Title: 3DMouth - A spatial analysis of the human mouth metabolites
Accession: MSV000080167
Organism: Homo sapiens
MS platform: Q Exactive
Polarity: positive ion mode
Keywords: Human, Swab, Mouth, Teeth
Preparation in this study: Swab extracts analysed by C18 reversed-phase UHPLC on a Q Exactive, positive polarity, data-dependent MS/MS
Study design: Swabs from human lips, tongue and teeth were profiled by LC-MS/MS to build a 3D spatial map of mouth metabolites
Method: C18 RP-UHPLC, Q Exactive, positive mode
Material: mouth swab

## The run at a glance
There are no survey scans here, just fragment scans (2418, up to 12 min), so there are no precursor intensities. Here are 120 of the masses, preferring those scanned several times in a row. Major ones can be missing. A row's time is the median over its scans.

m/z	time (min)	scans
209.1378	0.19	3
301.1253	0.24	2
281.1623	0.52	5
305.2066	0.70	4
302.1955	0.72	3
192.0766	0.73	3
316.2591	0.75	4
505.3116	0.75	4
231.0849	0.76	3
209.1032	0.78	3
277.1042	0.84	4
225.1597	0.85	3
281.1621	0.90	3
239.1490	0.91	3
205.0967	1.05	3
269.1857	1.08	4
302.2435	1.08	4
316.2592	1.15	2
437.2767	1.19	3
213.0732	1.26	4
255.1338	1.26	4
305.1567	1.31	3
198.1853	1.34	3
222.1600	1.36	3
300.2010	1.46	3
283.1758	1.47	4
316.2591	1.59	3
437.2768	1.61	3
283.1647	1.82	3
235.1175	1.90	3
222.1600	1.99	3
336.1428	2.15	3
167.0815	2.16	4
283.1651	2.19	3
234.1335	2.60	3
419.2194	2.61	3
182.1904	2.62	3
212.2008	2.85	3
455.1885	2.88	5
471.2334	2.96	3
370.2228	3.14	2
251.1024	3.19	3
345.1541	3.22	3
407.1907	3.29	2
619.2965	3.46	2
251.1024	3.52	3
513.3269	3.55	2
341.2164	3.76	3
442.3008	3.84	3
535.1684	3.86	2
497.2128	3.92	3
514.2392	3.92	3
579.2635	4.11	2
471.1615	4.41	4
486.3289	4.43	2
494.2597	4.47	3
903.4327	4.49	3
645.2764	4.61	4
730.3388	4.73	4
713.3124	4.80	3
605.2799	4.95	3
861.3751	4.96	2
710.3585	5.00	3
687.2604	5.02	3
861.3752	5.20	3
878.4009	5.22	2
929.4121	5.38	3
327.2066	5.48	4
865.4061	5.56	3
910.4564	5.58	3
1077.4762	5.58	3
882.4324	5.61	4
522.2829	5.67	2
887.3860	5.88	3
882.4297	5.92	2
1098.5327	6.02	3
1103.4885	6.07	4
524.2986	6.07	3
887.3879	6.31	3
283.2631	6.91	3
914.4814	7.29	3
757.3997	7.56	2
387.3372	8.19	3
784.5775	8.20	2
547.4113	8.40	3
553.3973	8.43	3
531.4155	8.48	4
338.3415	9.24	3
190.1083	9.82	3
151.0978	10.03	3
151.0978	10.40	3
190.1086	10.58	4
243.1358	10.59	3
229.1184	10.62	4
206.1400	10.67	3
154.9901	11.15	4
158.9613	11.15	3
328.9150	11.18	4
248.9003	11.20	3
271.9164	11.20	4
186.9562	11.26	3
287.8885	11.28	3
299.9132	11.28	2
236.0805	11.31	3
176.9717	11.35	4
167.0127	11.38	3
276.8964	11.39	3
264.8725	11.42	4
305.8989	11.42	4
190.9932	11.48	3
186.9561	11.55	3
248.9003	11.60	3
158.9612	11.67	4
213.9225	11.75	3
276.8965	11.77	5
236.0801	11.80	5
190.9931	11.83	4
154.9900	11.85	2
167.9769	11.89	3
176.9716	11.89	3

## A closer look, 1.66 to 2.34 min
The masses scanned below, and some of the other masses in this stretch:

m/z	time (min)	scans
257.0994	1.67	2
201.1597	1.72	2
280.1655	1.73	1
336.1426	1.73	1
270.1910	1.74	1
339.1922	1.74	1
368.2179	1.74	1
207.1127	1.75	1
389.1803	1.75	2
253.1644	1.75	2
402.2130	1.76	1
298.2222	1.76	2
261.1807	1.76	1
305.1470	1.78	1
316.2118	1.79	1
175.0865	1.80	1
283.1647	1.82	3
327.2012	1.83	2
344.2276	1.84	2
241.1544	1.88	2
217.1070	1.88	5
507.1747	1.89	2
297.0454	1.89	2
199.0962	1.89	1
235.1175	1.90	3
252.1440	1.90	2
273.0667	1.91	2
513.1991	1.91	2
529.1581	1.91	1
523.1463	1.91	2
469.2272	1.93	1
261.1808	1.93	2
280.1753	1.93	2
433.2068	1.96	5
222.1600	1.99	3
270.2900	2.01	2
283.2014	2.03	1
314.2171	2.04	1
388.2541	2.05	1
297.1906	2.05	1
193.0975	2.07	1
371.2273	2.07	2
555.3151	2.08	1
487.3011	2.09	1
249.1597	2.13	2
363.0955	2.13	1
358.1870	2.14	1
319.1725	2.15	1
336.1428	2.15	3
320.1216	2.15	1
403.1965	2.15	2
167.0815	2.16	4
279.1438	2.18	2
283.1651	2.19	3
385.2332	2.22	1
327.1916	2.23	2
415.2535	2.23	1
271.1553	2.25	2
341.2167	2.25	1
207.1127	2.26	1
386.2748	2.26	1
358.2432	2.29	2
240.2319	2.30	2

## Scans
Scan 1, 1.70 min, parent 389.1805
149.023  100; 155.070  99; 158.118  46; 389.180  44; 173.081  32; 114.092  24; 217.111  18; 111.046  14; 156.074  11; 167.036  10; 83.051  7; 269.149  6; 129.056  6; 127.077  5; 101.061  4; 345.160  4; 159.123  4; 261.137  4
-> Ion formula probably C18H29O9+. May be an in-source fragment. Confidence 0.72.

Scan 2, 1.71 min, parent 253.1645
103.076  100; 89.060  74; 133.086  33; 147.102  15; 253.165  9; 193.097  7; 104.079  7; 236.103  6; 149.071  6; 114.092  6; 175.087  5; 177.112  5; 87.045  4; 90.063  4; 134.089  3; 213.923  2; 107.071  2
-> Assigned product ions: 147.102 C7H15O3+, 133.086 C6H13O3+, 103.076 C5H11O2+, 89.060 C4H9O2+. Ion C11H25O6+, likely [M+H]+ of C11H24O6; structure open. Confidence 1.00. Likely class: Organooxygen compounds.
Candidates for C11H24O6 [M+H]+, with the chance of each: 2,5,8,11,14-Pentaoxahexadecan-16-ol, COCCOCCOCCOCCOCCO (0.19); something else (0.81)

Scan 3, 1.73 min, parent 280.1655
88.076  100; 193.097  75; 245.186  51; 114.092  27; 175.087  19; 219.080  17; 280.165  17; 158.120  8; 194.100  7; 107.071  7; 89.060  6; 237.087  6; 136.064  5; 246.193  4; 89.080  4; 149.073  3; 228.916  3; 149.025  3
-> Assigned product ions: 193.097 C10H13N2O2+, 175.087 C10H11N2O+, 114.092 C6H12NO+, 107.071 C4H11O3+, 88.076 C4H10NO+. Ion formula probably C14H22N3O3+. Confidence 0.52.

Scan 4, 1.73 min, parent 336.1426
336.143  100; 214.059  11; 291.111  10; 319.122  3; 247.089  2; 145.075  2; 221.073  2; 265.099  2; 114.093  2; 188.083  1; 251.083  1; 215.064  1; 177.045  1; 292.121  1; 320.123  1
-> Ion formula probably C16H19N5NaO2+. This scan alone may not settle the call.

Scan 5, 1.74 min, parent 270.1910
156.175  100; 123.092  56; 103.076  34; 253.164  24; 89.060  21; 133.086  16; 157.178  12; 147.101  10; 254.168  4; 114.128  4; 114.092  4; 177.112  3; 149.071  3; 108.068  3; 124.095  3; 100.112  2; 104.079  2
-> Comes out with scan 2, and the two masses fit one molecule, C11H24O6, as [M+H]+ there and [M+NH4]+ here. That would make the ion C11H28NO6+.

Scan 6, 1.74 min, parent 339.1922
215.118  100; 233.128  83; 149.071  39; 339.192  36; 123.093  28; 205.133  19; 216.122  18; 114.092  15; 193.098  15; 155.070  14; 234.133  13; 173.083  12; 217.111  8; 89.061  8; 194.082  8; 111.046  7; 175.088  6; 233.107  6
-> Peaks explained: 233.128 C13H17N2O2+, 205.133 C12H17N2O+, 194.082 C10H12NO3+, 193.098 C10H13N2O2+, 149.071 C8H9N2O+, 114.092 C6H12NO+. Ion C17H27N2O5+, likely [M+H]+ of C17H26N2O5; structure open. Confidence 0.80.

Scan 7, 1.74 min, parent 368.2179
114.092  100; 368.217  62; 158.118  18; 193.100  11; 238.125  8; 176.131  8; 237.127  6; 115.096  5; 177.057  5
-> Fragments with one fitting formula: 114.092 C6H12NO+. Ranked ion formulas (unconfirmed): C18H30N3O5+, score 0.41.

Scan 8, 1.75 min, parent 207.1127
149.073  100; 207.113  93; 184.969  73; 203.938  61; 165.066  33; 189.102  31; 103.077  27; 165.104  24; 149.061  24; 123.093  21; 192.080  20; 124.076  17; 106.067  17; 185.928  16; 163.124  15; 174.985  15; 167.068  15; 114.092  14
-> Losses from the precursor: H2O to 189.102, C3H6 to 165.066, CO2 to 163.124. Composition C11H15N2O2+; not identified further. This scan alone may not settle the call. Much of the strong signal is not assigned to this ion.

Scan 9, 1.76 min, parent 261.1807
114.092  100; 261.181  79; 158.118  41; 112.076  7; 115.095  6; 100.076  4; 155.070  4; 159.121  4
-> Fragment formulas: 158.118 C8H16NO2+, 114.092 C6H12NO+, 112.076 C6H10NO+. Ion C12H25N2O4+, likely [M+H]+ of C12H24N2O4; structure open. Confidence 0.97.
Candidates for C12H24N2O4 [M+H]+, with the chance of each: [O-][N+]1(CCOCCN2CCOCC2)CCOCC1 (in silico) (0.12); something else (0.88)

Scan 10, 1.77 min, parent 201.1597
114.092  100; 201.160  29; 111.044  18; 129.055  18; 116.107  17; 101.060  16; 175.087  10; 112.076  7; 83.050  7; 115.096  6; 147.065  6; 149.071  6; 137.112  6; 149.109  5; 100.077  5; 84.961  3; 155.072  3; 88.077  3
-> Fragment formulas: 116.107 C6H14NO+, 114.092 C6H12NO+. Ion C10H21N2O2+, likely [M+H]+ of C10H20N2O2; structure open. Confidence 0.94.

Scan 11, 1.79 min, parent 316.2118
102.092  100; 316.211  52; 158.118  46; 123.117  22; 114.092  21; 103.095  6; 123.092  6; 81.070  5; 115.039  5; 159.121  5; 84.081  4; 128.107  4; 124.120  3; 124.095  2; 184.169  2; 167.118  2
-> Assigned product ions: 158.118 C8H16NO2+, 102.092 C5H12NO+. Ion C16H30NO5+, likely [M+H]+ of C16H29NO5; structure open. Confidence 0.88.
Candidates for C16H29NO5 [M+H]+, with the chance of each: COC(=O)CCC(=O)OCCN1C(C)(C)CC(O)CC1(C)C (0.11); CC1(C)CC(OC(=O)CCCC(=O)O)CC(C)(C)N1CCO (in silico) (0.03); COC(=O)CCC(=O)OC1CC(C)(C)N(CCO)C(C)(C)C1 (in silico) (0.03); something else (0.83)

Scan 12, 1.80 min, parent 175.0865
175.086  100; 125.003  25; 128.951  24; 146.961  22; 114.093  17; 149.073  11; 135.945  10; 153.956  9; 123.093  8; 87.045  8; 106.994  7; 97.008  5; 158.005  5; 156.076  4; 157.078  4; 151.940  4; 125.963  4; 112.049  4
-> Ion formula probably C10H11N2O+. This spectrum alone may not be enough to confirm it.

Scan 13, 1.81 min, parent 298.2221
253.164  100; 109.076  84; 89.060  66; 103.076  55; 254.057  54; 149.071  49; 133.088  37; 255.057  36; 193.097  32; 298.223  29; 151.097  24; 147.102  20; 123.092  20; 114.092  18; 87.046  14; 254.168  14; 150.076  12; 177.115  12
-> Losses from the precursor: C2H7N to 253.164. Ion formula probably C13H32NO6+. This scan alone may not settle the call.

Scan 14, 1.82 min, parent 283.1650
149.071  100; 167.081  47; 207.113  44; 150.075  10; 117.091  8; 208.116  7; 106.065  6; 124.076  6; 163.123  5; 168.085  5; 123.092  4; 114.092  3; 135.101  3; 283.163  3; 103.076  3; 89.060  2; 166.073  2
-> Fragment formulas: 207.113 C11H15N2O2+, 167.081 C8H11N2O2+, 149.071 C8H9N2O+, 117.091 C6H13O2+. Ion C14H23N2O4+, likely [M+H]+ of C14H22N2O4; structure open. Confidence 0.99.

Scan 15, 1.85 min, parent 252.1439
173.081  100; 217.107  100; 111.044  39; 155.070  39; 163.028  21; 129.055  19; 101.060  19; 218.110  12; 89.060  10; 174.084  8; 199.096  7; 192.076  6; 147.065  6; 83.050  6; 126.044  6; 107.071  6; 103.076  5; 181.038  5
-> Peaks explained: 217.107 C10H17O5+, 173.081 C8H13O4+, 129.055 C6H9O3+, 111.044 C6H7O2+, 101.060 C5H9O2+, 89.060 C4H9O2+. Composition C10H22NO6+; not identified further. Confidence 1.00.

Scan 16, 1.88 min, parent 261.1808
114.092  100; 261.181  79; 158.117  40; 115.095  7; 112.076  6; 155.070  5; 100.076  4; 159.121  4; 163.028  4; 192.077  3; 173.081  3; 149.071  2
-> Assigned product ions: 158.117 C8H16NO2+, 114.092 C6H12NO+, 112.076 C6H10NO+, 100.076 C5H10NO+. Ion C12H25N2O4+, likely [M+H]+ of C12H24N2O4; structure open. Confidence 0.97.
Candidates for C12H24N2O4 [M+H]+, with the chance of each: [O-][N+]1(CCOCCN2CCOCC2)CCOCC1 (in silico) (0.12); something else (0.88)

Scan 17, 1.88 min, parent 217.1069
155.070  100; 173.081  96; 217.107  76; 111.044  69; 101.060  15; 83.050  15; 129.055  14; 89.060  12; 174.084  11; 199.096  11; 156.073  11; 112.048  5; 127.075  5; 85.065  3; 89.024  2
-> Assigned ions: 173.081 C8H13O4+, 111.044 C6H7O2+, 101.060 C5H9O2+. Composition C10H17O5+; not identified further. Confidence 0.99.

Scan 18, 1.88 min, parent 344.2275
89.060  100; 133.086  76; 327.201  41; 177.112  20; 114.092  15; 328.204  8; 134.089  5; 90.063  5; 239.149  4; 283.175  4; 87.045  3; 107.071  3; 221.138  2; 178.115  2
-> Assigned product ions: 133.086 C6H13O3+, 89.060 C4H9O2+. Best structure, with high confidence: heptaethylene glycol, OCCOCCOCCOCCOCCOCCOCCO (C14H30O8, [M+NH4]+). Confidence 0.96.
Candidates for C14H30O8 [M+NH4]+, with the chance of each: heptaethylene glycol, OCCOCCOCCOCCOCCOCCOCCO (0.96); something else (0.04)

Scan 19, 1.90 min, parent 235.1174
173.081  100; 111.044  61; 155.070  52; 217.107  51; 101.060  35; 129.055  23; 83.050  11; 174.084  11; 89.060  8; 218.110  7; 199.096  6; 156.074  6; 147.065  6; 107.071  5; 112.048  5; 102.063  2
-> Assigned ions: 217.107 C10H17O5+, 173.081 C8H13O4+, 129.055 C6H9O3+, 111.044 C6H7O2+, 101.060 C5H9O2+, 83.050 C5H7O+. Ion C10H19O6+, likely [M+H]+ of C10H18O6; structure open. Confidence 1.00.
Candidates for C10H18O6 [M+H]+, with the chance of each: 6-[2-(2-hydroxyethoxy)ethoxy]-6-oxohexanoic acid, O=C(O)CCCCC(=O)OCCOCCO (0.52); bis(2-hydroxyethyl) hexanedioate, O=C(CCCCC(=O)OCCO)OCCO (0.18); something else (0.30)

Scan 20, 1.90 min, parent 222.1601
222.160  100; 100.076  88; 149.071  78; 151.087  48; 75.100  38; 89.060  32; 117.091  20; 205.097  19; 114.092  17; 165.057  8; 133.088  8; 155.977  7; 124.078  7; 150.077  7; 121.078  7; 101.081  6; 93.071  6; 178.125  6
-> Assigned ions: 149.071 C8H9N2O+, 100.076 C5H10NO+. Ion C12H20N3O+, likely [M+H]+ of C12H19N3O; structure open. Confidence 0.96. Likely class: Benzene and substituted derivatives.
Candidates for C12H19N3O [M+H]+, with the chance of each: 3-(3-amino-4-methylphenyl)-1,1-diethylurea, CCN(CC)C(=O)Nc1ccc(C)c(N)c1 (0.12); 3-(3-amino-2-methylphenyl)-1,1-diethylurea, CCN(CC)C(=O)Nc1cccc(N)c1C (0.11); 3-(5-amino-2-methylphenyl)-1,1-diethylurea, CCN(CC)C(=O)Nc1cc(N)ccc1C (0.08); something else (0.69)

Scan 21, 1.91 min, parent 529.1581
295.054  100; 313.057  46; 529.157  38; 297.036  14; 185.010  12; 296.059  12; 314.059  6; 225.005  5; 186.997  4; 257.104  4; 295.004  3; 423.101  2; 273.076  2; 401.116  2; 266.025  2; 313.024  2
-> Ranked ion formulas (unconfirmed): C27H26N2NaO8+, score 0.12.

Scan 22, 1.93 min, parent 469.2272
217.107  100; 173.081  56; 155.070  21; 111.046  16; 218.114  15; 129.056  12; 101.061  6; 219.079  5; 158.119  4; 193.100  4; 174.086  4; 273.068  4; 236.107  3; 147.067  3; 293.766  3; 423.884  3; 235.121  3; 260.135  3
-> Comes out with scan 19, and the two masses fit one molecule, C10H18O6, as [M+H]+ there and [2M+H]+ here. That would make the ion C20H37O12+.

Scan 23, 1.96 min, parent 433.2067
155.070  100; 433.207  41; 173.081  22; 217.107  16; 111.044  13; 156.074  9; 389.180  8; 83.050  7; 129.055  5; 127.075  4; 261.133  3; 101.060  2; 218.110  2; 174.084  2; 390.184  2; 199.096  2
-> Fragments: 389.180 C18H29O9+, 217.107 C10H17O5+, 173.081 C8H13O4+, 129.055 C6H9O3+, 111.044 C6H7O2+, 83.050 C5H7O+. Composition C20H33O10+; not identified further. Confidence 0.94.

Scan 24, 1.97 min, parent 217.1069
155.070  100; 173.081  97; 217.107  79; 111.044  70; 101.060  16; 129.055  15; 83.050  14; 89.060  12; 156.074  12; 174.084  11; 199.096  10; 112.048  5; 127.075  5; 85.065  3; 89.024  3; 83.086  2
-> Assigned ions: 173.081 C8H13O4+, 111.044 C6H7O2+. Composition C10H17O5+; not identified further. Confidence 0.99.

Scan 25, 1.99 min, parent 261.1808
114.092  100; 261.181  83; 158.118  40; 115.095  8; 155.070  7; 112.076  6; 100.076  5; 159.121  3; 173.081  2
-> Fragments: 158.118 C8H16NO2+, 114.092 C6H12NO+, 112.076 C6H10NO+, 100.076 C5H10NO+. Ion C12H25N2O4+, likely [M+H]+ of C12H24N2O4; structure open. Confidence 0.97.
Candidates for C12H24N2O4 [M+H]+, with the chance of each: [O-][N+]1(CCOCCN2CCOCC2)CCOCC1 (in silico) (0.12); something else (0.88)

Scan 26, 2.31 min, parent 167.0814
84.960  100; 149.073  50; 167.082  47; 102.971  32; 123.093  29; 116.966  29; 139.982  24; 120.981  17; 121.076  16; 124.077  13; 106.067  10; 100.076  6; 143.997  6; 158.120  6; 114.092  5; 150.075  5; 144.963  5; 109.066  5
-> Losses from the precursor: CH2O2 to 121.076. Composition C8H11N2O2+; not identified further. This scan alone may not settle the call. Much of the strong signal is not assigned to this ion.

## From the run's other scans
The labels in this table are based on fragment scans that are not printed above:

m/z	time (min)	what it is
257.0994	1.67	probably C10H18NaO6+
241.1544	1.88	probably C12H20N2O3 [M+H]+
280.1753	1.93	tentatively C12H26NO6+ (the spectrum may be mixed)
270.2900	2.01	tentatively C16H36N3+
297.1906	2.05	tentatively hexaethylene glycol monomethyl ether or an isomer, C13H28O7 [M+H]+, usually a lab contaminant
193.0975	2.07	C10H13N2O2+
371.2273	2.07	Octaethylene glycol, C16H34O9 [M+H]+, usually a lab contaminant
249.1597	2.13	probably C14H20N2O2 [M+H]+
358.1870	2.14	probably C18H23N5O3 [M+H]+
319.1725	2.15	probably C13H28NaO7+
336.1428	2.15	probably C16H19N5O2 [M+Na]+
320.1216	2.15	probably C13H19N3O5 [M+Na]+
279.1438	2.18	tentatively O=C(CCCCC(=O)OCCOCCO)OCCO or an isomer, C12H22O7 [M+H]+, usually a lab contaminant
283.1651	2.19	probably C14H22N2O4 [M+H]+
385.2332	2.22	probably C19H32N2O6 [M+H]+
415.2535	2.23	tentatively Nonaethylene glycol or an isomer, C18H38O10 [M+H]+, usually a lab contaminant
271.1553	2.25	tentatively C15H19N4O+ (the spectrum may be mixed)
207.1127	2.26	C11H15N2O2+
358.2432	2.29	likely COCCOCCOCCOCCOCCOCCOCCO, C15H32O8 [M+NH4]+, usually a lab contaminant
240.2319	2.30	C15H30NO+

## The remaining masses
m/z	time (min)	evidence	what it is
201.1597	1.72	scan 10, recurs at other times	probably C10H20N2O2 [M+H]+ (perhaps background, or a peak's tail)
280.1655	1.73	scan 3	tentatively C14H22N3O3+
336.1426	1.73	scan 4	tentatively C16H19N5NaO2+
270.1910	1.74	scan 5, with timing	probably [M+NH4]+ of the molecule that gives 253.1644 (C11H24O6), in a PEG-type series, so probably a contaminant
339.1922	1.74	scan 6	probably C17H26N2O5 [M+H]+
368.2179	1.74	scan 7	unassigned
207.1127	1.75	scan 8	probably C11H15N2O2+ (the spectrum may be mixed)
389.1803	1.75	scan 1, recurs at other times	tentatively C18H29O9+ (perhaps background, or a peak's tail)
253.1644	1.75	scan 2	probably C11H24O6 [M+H]+, in a PEG-type series, so probably a contaminant
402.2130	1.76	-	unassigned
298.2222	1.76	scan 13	tentatively C13H32NO6+
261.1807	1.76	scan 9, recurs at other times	probably C12H24N2O4 [M+H]+ (perhaps background, or a peak's tail)
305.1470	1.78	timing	probably [M+Na]+ of the molecule that gives 283.1647 (C14H22N2O4)
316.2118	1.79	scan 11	probably C16H29NO5 [M+H]+
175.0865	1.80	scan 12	tentatively C10H11N2O+
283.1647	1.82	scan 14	probably C14H22N2O4 [M+H]+
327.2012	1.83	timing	probably [M+H]+ of the molecule that gives 344.2276 (heptaethylene glycol), usually a lab contaminant
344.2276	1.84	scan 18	heptaethylene glycol, C14H30O8 [M+NH4]+, usually a lab contaminant
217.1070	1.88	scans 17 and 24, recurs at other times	C10H17O5+ (perhaps background, or a peak's tail)
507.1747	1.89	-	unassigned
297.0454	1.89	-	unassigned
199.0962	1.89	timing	probably [M+H-2H2O]+ of the molecule that gives 235.1175 (C10H18O6)
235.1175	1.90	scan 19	probably C10H18O6 [M+H]+
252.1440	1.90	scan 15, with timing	probably [M+NH4]+ of the molecule that gives 235.1175 (C10H18O6)
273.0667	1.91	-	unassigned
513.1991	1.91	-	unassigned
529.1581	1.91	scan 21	unassigned
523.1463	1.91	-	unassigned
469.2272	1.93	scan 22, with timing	probably [2M+H]+ of the molecule that gives 235.1175 (C10H18O6)
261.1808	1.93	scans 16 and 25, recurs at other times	probably C12H24N2O4 [M+H]+ (perhaps background, or a peak's tail)
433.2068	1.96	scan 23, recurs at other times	C20H33O10+ (perhaps background, or a peak's tail)
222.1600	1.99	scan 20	probably C12H19N3O [M+H]+
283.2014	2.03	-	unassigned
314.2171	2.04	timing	probably [M+NH4]+ of the molecule that gives 297.1906 (tentatively hexaethylene glycol monomethyl ether or an isomer), usually a lab contaminant
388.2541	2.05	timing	probably [M+NH4]+ of the molecule that gives 371.2273 (Octaethylene glycol), usually a lab contaminant
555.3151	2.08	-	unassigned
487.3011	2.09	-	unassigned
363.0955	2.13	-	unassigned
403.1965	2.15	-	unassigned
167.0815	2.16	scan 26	probably C8H11N2O2+ (the spectrum may be mixed)
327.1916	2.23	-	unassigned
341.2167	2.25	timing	probably [M+H]+ of the molecule that gives 358.2432 (likely COCCOCCOCCOCCOCCOCCOCCO), usually a lab contaminant
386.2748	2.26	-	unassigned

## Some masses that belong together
- At 1.75 min, 2 masses probably come from one molecule, C11H24O6, in a PEG-type series, so probably a contaminant: 253.1644 [M+H]+ and 270.1910 [M+NH4]+.
- At 1.82 min, 2 masses probably come from one molecule, C14H22N2O4: 283.1647 [M+H]+ and 305.1470 [M+Na]+.
- At 1.84 min, 2 masses probably come from one molecule, heptaethylene glycol (C14H30O8), usually a lab contaminant: 344.2276 [M+NH4]+ and 327.2012 [M+H]+.
- At 1.90 min, 4 masses probably come from one molecule, C10H18O6: 235.1175 [M+H]+, 252.1440 [M+NH4]+, 199.0962 [M+H-2H2O]+ and 469.2272 [2M+H]+.
- At 2.05 min, 2 masses probably come from one molecule, tentatively hexaethylene glycol monomethyl ether or an isomer (C13H28O7), usually a lab contaminant: 297.1906 [M+H]+ and 314.2171 [M+NH4]+.
- At 2.07 min, 2 masses probably come from one molecule, Octaethylene glycol (C16H34O9), usually a lab contaminant: 371.2273 [M+H]+ and 388.2541 [M+NH4]+.
- At 2.29 min, 2 masses probably come from one molecule, likely COCCOCCOCCOCCOCCOCCOCCO (C15H32O8), usually a lab contaminant: 358.2432 [M+NH4]+ and 341.2167 [M+H]+.